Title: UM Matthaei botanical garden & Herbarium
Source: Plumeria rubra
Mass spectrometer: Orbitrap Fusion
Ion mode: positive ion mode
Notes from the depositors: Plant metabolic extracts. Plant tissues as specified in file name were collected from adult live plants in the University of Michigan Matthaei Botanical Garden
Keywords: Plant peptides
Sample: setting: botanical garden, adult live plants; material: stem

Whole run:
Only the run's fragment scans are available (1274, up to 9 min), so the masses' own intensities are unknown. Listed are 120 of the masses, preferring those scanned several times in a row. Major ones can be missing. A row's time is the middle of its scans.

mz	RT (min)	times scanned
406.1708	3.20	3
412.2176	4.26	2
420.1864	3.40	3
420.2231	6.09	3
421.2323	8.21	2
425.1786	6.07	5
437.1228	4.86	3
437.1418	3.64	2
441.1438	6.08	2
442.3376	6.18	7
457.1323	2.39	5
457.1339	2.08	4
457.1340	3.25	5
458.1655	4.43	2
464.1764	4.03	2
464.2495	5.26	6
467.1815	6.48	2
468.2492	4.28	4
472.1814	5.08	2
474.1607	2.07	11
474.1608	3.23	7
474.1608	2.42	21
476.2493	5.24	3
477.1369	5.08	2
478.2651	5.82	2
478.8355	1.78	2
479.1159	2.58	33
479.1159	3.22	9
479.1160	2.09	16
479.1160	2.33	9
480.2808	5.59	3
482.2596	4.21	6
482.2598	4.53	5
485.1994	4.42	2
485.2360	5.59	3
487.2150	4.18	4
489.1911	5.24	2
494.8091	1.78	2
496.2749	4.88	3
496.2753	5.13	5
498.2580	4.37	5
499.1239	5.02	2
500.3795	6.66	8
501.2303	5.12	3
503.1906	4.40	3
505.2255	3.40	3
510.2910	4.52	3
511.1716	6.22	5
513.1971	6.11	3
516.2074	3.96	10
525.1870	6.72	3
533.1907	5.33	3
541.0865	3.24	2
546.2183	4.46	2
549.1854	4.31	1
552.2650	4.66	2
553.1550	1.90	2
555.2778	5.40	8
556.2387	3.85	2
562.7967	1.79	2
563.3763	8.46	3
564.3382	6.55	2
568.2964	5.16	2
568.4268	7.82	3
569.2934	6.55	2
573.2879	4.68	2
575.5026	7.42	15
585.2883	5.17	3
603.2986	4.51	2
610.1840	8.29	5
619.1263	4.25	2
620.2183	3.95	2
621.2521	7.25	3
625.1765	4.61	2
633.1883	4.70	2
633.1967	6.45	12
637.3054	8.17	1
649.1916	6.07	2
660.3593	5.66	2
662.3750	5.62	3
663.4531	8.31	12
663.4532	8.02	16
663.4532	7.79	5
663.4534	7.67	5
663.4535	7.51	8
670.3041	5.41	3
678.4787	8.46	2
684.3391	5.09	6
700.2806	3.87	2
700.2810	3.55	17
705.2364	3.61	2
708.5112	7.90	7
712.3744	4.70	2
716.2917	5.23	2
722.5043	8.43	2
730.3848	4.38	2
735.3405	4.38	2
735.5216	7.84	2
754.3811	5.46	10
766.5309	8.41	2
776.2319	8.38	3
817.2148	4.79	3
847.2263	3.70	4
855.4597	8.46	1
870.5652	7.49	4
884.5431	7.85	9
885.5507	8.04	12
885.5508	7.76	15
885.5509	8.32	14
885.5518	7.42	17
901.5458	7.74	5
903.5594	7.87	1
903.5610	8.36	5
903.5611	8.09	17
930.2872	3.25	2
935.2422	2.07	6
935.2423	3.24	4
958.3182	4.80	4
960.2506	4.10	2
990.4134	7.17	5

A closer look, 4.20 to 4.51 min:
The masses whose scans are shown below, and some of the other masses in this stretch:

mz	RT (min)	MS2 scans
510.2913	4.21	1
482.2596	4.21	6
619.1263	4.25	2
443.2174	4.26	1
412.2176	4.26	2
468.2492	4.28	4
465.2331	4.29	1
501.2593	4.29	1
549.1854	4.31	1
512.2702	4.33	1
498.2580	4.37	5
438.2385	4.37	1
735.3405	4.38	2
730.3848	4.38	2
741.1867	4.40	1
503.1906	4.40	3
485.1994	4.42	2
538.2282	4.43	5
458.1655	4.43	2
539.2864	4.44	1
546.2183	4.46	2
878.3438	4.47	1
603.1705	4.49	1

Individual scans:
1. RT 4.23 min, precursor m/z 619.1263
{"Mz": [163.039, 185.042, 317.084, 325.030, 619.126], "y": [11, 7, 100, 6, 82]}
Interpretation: Tentatively Quercetin 3-sambubioside, O=c1c(OC2OC(CO)C(O)C(O)C2OC2OCC(O)C(O)C2O)c(-c2ccc(O)c(O)c2)oc2cc(O)cc(O)c12 or a related isomer (C26H28O16, [M+Na]+). Likely class: Flavonoids.
Annotated peaks: 619.126 C26H28NaO16+ precursor; 317.084 C11H18NaO9+; 185.042 C6H10NaO5+; 163.039 C9H7O3+
Structure candidates for C26H28O16 [M+Na]+, most likely first: Quercetin 3-sambubioside, O=c1c(OC2OC(CO)C(O)C(O)C2OC2OCC(O)C(O)C2O)c(-c2ccc(O)c(O)c2)oc2cc(O)cc(O)c12, p=0.29; Quercetin-3-O-vicianoside, O=c1c(OC2OC(COC3OCC(O)C(O)C3O)C(O)C(O)C2O)c(-c2ccc(O)c(O)c2)oc2cc(O)cc(O)c12, p=0.05; none of these, p=0.66

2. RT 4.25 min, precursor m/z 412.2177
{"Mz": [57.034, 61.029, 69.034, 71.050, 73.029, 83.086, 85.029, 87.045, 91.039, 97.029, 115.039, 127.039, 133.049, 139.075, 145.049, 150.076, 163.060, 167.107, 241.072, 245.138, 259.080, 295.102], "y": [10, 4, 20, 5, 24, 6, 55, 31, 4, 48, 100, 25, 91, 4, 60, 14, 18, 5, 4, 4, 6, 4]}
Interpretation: Tentatively CC(C)=CCCOC1OC(COC2OCC(O)(CO)C2O)C(O)C(O)C1O or a related isomer (C17H30O10, [M+NH4]+).
Annotated peaks: 295.102 C11H19O9+; 245.138 C12H21O5+; 167.107 C10H15O2+; 163.060 C6H11O5+; 150.076 C5H12NO4+; 145.049 C6H9O4+; 139.075 C8H11O2+; 133.049 C5H9O4+; 127.039 C6H7O3+; 115.039 C5H7O3+; 97.029 C5H5O2+; 91.039 C3H7O3+; 87.045 C4H7O2+; 85.029 C4H5O2+; 83.086 C6H11+; 73.029 C3H5O2+; 71.050 C4H7O+; 69.034 C4H5O+; 61.029 C2H5O2+; 57.034 C3H5O+

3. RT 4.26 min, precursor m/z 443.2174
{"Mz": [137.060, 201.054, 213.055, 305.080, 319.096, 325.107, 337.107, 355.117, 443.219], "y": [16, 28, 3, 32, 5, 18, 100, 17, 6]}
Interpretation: Best ion formula, uncertain: C24H31N2O6+. Much of the strong signal is not assigned to this ion.

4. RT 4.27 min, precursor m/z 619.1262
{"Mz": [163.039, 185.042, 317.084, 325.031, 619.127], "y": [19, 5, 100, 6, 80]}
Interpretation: Tentatively Quercetin 3-sambubioside, O=c1c(OC2OC(CO)C(O)C(O)C2OC2OCC(O)C(O)C2O)c(-c2ccc(O)c(O)c2)oc2cc(O)cc(O)c12 or a related isomer (C26H28O16, [M+Na]+).
Annotated peaks: 619.127 C26H28NaO16+ precursor; 325.031 C15H10NaO7+; 317.084 C11H18NaO9+; 185.042 C6H10NaO5+; 163.039 C9H7O3+
Structure candidates for C26H28O16 [M+Na]+, most likely first: Quercetin 3-sambubioside, O=c1c(OC2OC(CO)C(O)C(O)C2OC2OCC(O)C(O)C2O)c(-c2ccc(O)c(O)c2)oc2cc(O)cc(O)c12, p=0.29; Quercetin-3-O-vicianoside, O=c1c(OC2OC(COC3OCC(O)C(O)C3O)C(O)C(O)C2O)c(-c2ccc(O)c(O)c2)oc2cc(O)cc(O)c12, p=0.05; none of these, p=0.66

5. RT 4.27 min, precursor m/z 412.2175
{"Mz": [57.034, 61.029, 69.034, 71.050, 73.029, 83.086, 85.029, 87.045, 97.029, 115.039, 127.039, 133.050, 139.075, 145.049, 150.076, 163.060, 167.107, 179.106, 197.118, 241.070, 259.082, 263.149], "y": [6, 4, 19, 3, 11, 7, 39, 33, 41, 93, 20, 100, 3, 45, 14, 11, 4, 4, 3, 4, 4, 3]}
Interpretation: Tentatively CC(C)=CCCOC1OC(COC2OCC(O)(CO)C2O)C(O)C(O)C1O or a related isomer (C17H30O10, [M+NH4]+). Likely class: Fatty Acyls.
Annotated peaks: 167.107 C10H15O2+; 163.060 C6H11O5+; 150.076 C5H12NO4+; 145.049 C6H9O4+; 133.050 C5H9O4+; 127.039 C6H7O3+; 115.039 C5H7O3+; 97.029 C5H5O2+; 87.045 C4H7O2+; 85.029 C4H5O2+; 83.086 C6H11+; 73.029 C3H5O2+; 69.034 C4H5O+; 57.034 C3H5O+

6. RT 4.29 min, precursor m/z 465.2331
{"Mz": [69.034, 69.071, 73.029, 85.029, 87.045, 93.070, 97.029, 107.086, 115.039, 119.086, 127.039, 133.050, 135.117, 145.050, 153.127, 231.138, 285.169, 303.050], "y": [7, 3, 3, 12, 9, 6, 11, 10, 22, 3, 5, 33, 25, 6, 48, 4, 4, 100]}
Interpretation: The ion is C21H37O11+.
Annotated peaks: 153.127 C10H17O+; 145.050 C6H9O4+; 135.117 C10H15+; 133.050 C5H9O4+; 127.039 C6H7O3+; 115.039 C5H7O3+; 107.086 C8H11+; 97.029 C5H5O2+; 93.070 C7H9+; 87.045 C4H7O2+; 85.029 C4H5O2+; 69.034 C4H5O+

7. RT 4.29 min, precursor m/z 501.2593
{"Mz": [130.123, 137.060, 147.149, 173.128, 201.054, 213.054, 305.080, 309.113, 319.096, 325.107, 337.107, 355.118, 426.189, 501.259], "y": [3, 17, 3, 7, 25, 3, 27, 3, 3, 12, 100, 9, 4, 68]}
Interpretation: Low-mass fragments fit 173.128 C8H17N2O2+, 137.060 C8H9O2+.

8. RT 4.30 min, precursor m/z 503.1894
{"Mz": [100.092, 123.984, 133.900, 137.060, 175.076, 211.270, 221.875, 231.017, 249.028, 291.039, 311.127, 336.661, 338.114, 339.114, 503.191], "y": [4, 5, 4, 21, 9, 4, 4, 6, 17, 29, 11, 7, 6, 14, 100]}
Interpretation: Best ion formula, uncertain: C26H31O10+. A better scan would help confirm this.

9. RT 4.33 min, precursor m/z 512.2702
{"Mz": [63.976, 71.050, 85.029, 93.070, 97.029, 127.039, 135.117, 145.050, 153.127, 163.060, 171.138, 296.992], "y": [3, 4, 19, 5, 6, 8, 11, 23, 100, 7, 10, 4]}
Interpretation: C22H42NO12+; most likely C22H38O12 as [M+NH4]+. No structure assigned.
Annotated peaks: 171.138 C10H19O2+; 163.060 C6H11O5+; 153.127 C10H17O+; 145.050 C6H9O4+; 135.117 C10H15+; 127.039 C6H7O3+; 97.029 C5H5O2+; 93.070 C7H9+; 85.029 C4H5O2+

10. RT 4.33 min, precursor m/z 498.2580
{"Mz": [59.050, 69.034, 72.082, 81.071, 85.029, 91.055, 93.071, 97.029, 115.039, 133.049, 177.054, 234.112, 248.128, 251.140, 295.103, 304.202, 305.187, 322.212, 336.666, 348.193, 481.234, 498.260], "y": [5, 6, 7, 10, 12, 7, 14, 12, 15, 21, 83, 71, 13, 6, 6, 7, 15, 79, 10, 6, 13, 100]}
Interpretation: Best ion formula, uncertain: C27H36N3O6+. A better scan would help confirm this.
Annotated peaks: 498.260 C27H36N3O6+ precursor; 481.234 C27H33N2O6+; 348.193 C18H26N3O4+; 322.212 C17H28N3O3+; 305.187 C17H25N2O3+; 304.202 C17H26N3O2+; 251.140 C13H19N2O3+; 248.128 C14H18NO3+; 234.112 C13H16NO3+; 177.054 C10H9O3+; 133.049 C5H9O4+; 115.039 C5H7O3+; 97.029 C5H5O2+; 93.071 C7H9+; 91.055 C7H7+; 85.029 C4H5O2+; 81.071 C6H9+; 72.082 C4H10N+; 69.034 C4H5O+; 59.050 C3H7O+

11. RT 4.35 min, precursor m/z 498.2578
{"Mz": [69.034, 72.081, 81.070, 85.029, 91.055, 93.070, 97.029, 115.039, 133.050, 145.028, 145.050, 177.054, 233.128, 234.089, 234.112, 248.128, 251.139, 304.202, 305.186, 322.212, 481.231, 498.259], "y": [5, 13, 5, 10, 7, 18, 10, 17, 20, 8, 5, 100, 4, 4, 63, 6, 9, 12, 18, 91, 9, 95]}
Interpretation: Low-mass fragments fit 133.050 C5H9O4+, 115.039 C5H7O3+, 97.029 C5H5O2+, 93.070 C7H9+, 91.055 C7H7+, 85.029 C4H5O2+, 72.081 C4H10N+. Ranked ion formulas (unconfirmed): C25H37N3NaO6+ 0.29.

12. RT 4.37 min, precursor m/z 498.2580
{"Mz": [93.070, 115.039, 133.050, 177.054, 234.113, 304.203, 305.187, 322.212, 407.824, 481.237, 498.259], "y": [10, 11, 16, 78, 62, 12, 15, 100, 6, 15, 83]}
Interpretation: Best ion formula, uncertain: C27H36N3O6+. A better scan would help confirm this.
Annotated peaks: 498.259 C27H36N3O6+ precursor; 322.212 C17H28N3O3+; 305.187 C17H25N2O3+; 234.113 C13H16NO3+; 177.054 C10H9O3+; 133.050 C5H9O4+; 115.039 C5H7O3+; 93.070 C7H9+

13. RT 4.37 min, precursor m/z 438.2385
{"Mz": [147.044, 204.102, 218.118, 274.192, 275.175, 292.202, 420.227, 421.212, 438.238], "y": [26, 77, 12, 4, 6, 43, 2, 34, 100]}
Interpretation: The ion is C25H32N3O4+.
Annotated peaks: 438.238 C25H32N3O4+ precursor; 421.212 C25H29N2O4+; 292.202 C16H26N3O2+; 275.175 C16H23N2O2+; 274.192 C16H24N3O+; 218.118 C13H16NO2+; 204.102 C12H14NO2+; 147.044 C9H7O2+

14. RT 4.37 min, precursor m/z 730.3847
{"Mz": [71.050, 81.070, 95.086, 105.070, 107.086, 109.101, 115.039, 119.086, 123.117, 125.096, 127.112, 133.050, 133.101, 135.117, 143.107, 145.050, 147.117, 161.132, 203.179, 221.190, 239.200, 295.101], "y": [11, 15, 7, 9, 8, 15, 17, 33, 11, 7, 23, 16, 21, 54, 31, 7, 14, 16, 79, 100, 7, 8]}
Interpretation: Ranked ion formulas (unconfirmed): C32H60NO17+ 0.56. If right, neutral C32H56O17, [M+NH4]+. If C32H60NO17+: fragment formulas: 239.200 C15H27O2+, 221.190 C15H25O+, 203.179 C15H23+, 161.132 C12H17+, 147.117 C11H15+, 145.050 C6H9O4+, 143.107 C8H15O2+, 135.117 C10H15+, 133.101 C10H13+, 133.050 C5H9O4+, 127.112 C8H15O+, 125.096 C8H13O+, 123.117 C9H15+, 119.086 C9H11+, 115.039 C5H7O3+, 109.101 C8H13+, 107.086 C8H11+, 105.070 C8H9+, 95.086 C7H11+, 81.070 C6H9+, 71.050 C4H7O+.

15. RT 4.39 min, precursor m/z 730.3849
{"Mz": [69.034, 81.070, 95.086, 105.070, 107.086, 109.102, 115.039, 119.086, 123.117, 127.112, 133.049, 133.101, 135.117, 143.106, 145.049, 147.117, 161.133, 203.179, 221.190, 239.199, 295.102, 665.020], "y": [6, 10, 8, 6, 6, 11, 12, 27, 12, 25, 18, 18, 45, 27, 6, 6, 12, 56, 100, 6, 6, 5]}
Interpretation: Best ion formula, uncertain: C32H60NO17+. This ion alone may not settle the call.
Annotated peaks: 295.102 C11H19O9+; 221.190 C15H25O+; 203.179 C15H23+; 161.133 C12H17+; 147.117 C11H15+; 145.049 C6H9O4+; 143.106 C8H15O2+; 135.117 C10H15+; 133.101 C10H13+; 133.049 C5H9O4+; 127.112 C8H15O+; 123.117 C9H15+; 119.086 C9H11+; 115.039 C5H7O3+; 109.102 C8H13+; 107.086 C8H11+; 105.070 C8H9+; 95.086 C7H11+; 81.070 C6H9+; 69.034 C4H5O+

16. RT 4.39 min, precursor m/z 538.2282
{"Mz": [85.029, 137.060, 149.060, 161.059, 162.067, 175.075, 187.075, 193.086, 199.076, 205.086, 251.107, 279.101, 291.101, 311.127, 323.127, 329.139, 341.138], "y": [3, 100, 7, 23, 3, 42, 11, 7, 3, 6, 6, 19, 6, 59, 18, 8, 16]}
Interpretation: Tentatively COc1cc(C2Oc3c(OC)cc(C=CCO)cc3C2COC2OC(CO)C(O)C(O)C2O)ccc1O or a related isomer (C26H32O11, [M+NH4]+). Likely class: 2-arylbenzofuran flavonoids.
Annotated peaks: 341.138 C20H21O5+; 329.139 C19H21O5+; 311.127 C19H19O4+; 291.101 C19H15O3+; 279.101 C18H15O3+; 251.107 C17H15O2+; 205.086 C12H13O3+; 193.086 C11H13O3+; 187.075 C12H11O2+; 175.075 C11H11O2+; 161.059 C10H9O2+; 149.060 C9H9O2+; 137.060 C8H9O2+

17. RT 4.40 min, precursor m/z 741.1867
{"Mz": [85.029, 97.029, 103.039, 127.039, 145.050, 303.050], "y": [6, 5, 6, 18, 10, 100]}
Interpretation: The ion is C32H37O20+.
Annotated peaks: 303.050 C15H11O7+; 145.050 C6H9O4+; 127.039 C6H7O3+; 103.039 C4H7O3+; 97.029 C5H5O2+; 85.029 C4H5O2+

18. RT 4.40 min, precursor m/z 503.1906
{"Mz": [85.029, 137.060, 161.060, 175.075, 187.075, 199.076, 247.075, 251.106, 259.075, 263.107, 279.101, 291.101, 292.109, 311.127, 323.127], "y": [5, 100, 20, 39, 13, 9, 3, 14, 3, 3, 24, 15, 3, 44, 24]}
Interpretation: Comes out with scan 16, and the two masses fit one molecule, C26H32O11, as [M+NH4]+ there and [M+H-H2O]+ here. The ion is then C26H31O10+.
Annotated peaks: 323.127 C20H19O4+; 311.127 C19H19O4+; 291.101 C19H15O3+; 279.101 C18H15O3+; 251.106 C17H15O2+; 199.076 C13H11O2+; 187.075 C12H11O2+; 175.075 C11H11O2+; 161.060 C10H9O2+; 137.060 C8H9O2+; 85.029 C4H5O2+

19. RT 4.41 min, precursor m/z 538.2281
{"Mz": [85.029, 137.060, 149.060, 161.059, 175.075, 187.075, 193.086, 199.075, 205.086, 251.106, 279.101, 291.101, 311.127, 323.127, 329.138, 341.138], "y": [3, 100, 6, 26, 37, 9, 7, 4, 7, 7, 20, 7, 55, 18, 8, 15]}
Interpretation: Tentatively COc1cc(C2Oc3c(OC)cc(C=CCO)cc3C2COC2OC(CO)C(O)C(O)C2O)ccc1O or a related isomer (C26H32O11, [M+NH4]+).
Annotated peaks: 341.138 C20H21O5+; 329.138 C19H21O5+; 311.127 C19H19O4+; 291.101 C19H15O3+; 279.101 C18H15O3+; 251.106 C17H15O2+; 205.086 C12H13O3+; 193.086 C11H13O3+; 187.075 C12H11O2+; 175.075 C11H11O2+; 161.059 C10H9O2+; 149.060 C9H9O2+; 137.060 C8H9O2+

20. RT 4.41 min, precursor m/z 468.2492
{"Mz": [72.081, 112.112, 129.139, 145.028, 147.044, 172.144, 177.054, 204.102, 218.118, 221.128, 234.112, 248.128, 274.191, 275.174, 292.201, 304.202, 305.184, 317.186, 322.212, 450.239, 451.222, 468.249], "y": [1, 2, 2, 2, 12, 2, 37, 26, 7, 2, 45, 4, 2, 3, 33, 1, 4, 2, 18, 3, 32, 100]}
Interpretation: The ion is C26H34N3O5+.
Annotated peaks: 468.249 C26H34N3O5+ precursor; 451.222 C26H31N2O5+; 450.239 C26H32N3O4+; 322.212 C17H28N3O3+; 292.201 C16H26N3O2+; 274.191 C16H24N3O+; 248.128 C14H18NO3+; 234.112 C13H16NO3+; 218.118 C13H16NO2+; 204.102 C12H14NO2+; 177.054 C10H9O3+; 172.144 C8H18N3O+; 147.044 C9H7O2+; 145.028 C9H5O2+; 129.139 C7H17N2+

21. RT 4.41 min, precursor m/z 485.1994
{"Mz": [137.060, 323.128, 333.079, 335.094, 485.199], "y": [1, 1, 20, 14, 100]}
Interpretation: The ion is C21H34NaO11+.
Annotated peaks: 485.199 C21H34NaO11+ precursor; 335.094 C11H20NaO10+; 333.079 C11H18NaO10+

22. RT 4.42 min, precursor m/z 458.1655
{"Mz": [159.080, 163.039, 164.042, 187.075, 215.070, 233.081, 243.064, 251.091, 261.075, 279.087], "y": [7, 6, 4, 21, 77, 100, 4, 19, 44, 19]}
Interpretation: C20H28NO11+; most likely C20H24O11 as [M+NH4]+. No structure assigned.
Annotated peaks: 279.087 C14H15O6+; 261.075 C14H13O5+; 251.091 C13H15O5+; 233.081 C13H13O4+; 215.070 C13H11O3+; 187.075 C12H11O2+; 163.039 C9H7O3+; 159.080 C11H11O+

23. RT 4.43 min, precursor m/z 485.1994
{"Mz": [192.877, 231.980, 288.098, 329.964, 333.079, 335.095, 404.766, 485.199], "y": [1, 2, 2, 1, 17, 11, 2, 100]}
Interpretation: Best ion formula, uncertain: C21H34NaO11+.
Annotated peaks: 485.199 C21H34NaO11+ precursor; 335.095 C11H20NaO10+; 333.079 C11H18NaO10+

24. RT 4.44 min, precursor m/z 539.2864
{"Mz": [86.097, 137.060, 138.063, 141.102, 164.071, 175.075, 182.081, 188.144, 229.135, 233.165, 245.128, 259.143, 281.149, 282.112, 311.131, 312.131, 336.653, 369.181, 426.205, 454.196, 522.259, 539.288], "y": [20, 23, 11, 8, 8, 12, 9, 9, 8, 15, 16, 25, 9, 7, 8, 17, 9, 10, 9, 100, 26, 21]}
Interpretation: The ion is C29H39N4O6+.
Annotated peaks: 539.288 C29H39N4O6+ precursor; 522.259 C29H36N3O6+; 454.196 C24H28N3O6+; 369.181 C21H25N2O4+; 312.131 C14H20N2O6+•; 282.112 C17H16NO3+; 281.149 C14H21N2O4+; 245.128 C14H17N2O2+; 233.165 C14H21N2O+; 229.135 C14H17N2O+; 188.144 C13H18N+; 182.081 C9H12NO3+; 175.075 C11H11O2+; 164.071 C9H10NO2+; 141.102 C7H13N2O+; 137.060 C8H9O2+; 86.097 C5H12N+

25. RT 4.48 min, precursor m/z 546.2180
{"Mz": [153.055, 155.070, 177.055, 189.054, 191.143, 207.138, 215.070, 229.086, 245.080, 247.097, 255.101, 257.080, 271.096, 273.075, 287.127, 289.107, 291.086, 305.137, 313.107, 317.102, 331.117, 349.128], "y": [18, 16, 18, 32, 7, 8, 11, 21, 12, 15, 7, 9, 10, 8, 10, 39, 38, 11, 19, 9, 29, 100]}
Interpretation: C24H36NO13+; most likely C24H32O13 as [M+NH4]+. No structure assigned.
Annotated peaks: 349.128 C18H21O7+; 291.086 C15H15O6+; 289.107 C16H17O5+; 287.127 C17H19O4+; 271.096 C16H15O4+; 255.101 C16H15O3+; 247.097 C14H15O4+; 245.080 C14H13O4+; 229.086 C14H13O3+; 215.070 C13H11O3+; 207.138 C13H19O2+; 191.143 C13H19O+; 189.054 C11H9O3+; 177.055 C10H9O3+; 155.070 C8H11O3+; 153.055 C8H9O3+

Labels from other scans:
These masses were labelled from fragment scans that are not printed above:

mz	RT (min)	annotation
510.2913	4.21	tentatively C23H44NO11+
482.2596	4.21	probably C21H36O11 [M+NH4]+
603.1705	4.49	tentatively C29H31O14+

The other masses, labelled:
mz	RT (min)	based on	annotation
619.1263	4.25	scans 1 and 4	tentatively Quercetin 3-sambubioside or an isomer, C26H28O16 [M+Na]+
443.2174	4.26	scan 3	tentatively C24H31N2O6+ (the spectrum may be mixed)
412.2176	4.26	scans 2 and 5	tentatively CC(C)=CCCOC1OC(COC2OCC(O)(CO)C2O)C(O)C(O)C1O or an isomer, C17H30O10 [M+NH4]+
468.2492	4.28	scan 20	C26H34N3O5+
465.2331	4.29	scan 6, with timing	probably [M+H]+ of the molecule that gives 482.2596 (C21H36O11)
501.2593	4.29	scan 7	unknown
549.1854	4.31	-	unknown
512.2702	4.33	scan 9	probably C22H38O12 [M+NH4]+
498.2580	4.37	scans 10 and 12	tentatively C27H36N3O6+
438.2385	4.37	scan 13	C25H32N3O4+
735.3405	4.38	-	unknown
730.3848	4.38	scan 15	tentatively C32H60NO17+
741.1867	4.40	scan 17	C32H37O20+
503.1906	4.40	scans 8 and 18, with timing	probably [M+H-H2O]+ of the molecule that gives 538.2282 (C26H32O11)
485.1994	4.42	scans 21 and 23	C21H34NaO11+
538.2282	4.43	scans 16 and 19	tentatively COc1cc(C2Oc3c(OC)cc(C=CCO)cc3C2COC2OC(CO)C(O)C(O)C2O)ccc1O or an isomer, C26H32O11 [M+NH4]+
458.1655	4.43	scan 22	probably C20H24O11 [M+NH4]+
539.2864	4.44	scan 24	C29H39N4O6+
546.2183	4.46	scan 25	probably C24H32O13 [M+NH4]+
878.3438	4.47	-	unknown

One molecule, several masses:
- At 4.21 min, 2 masses probably come from one molecule, C21H36O11: 482.2596 [M+NH4]+ and 465.2331 [M+H]+.
- At 4.43 min, 2 masses probably come from one molecule, tentatively COc1cc(C2Oc3c(OC)cc(C=CCO)cc3C2COC2OC(CO)C(O)C(O)C2O)ccc1O or an isomer (C26H32O11): 538.2282 [M+NH4]+ and 503.1906 [M+H-H2O]+.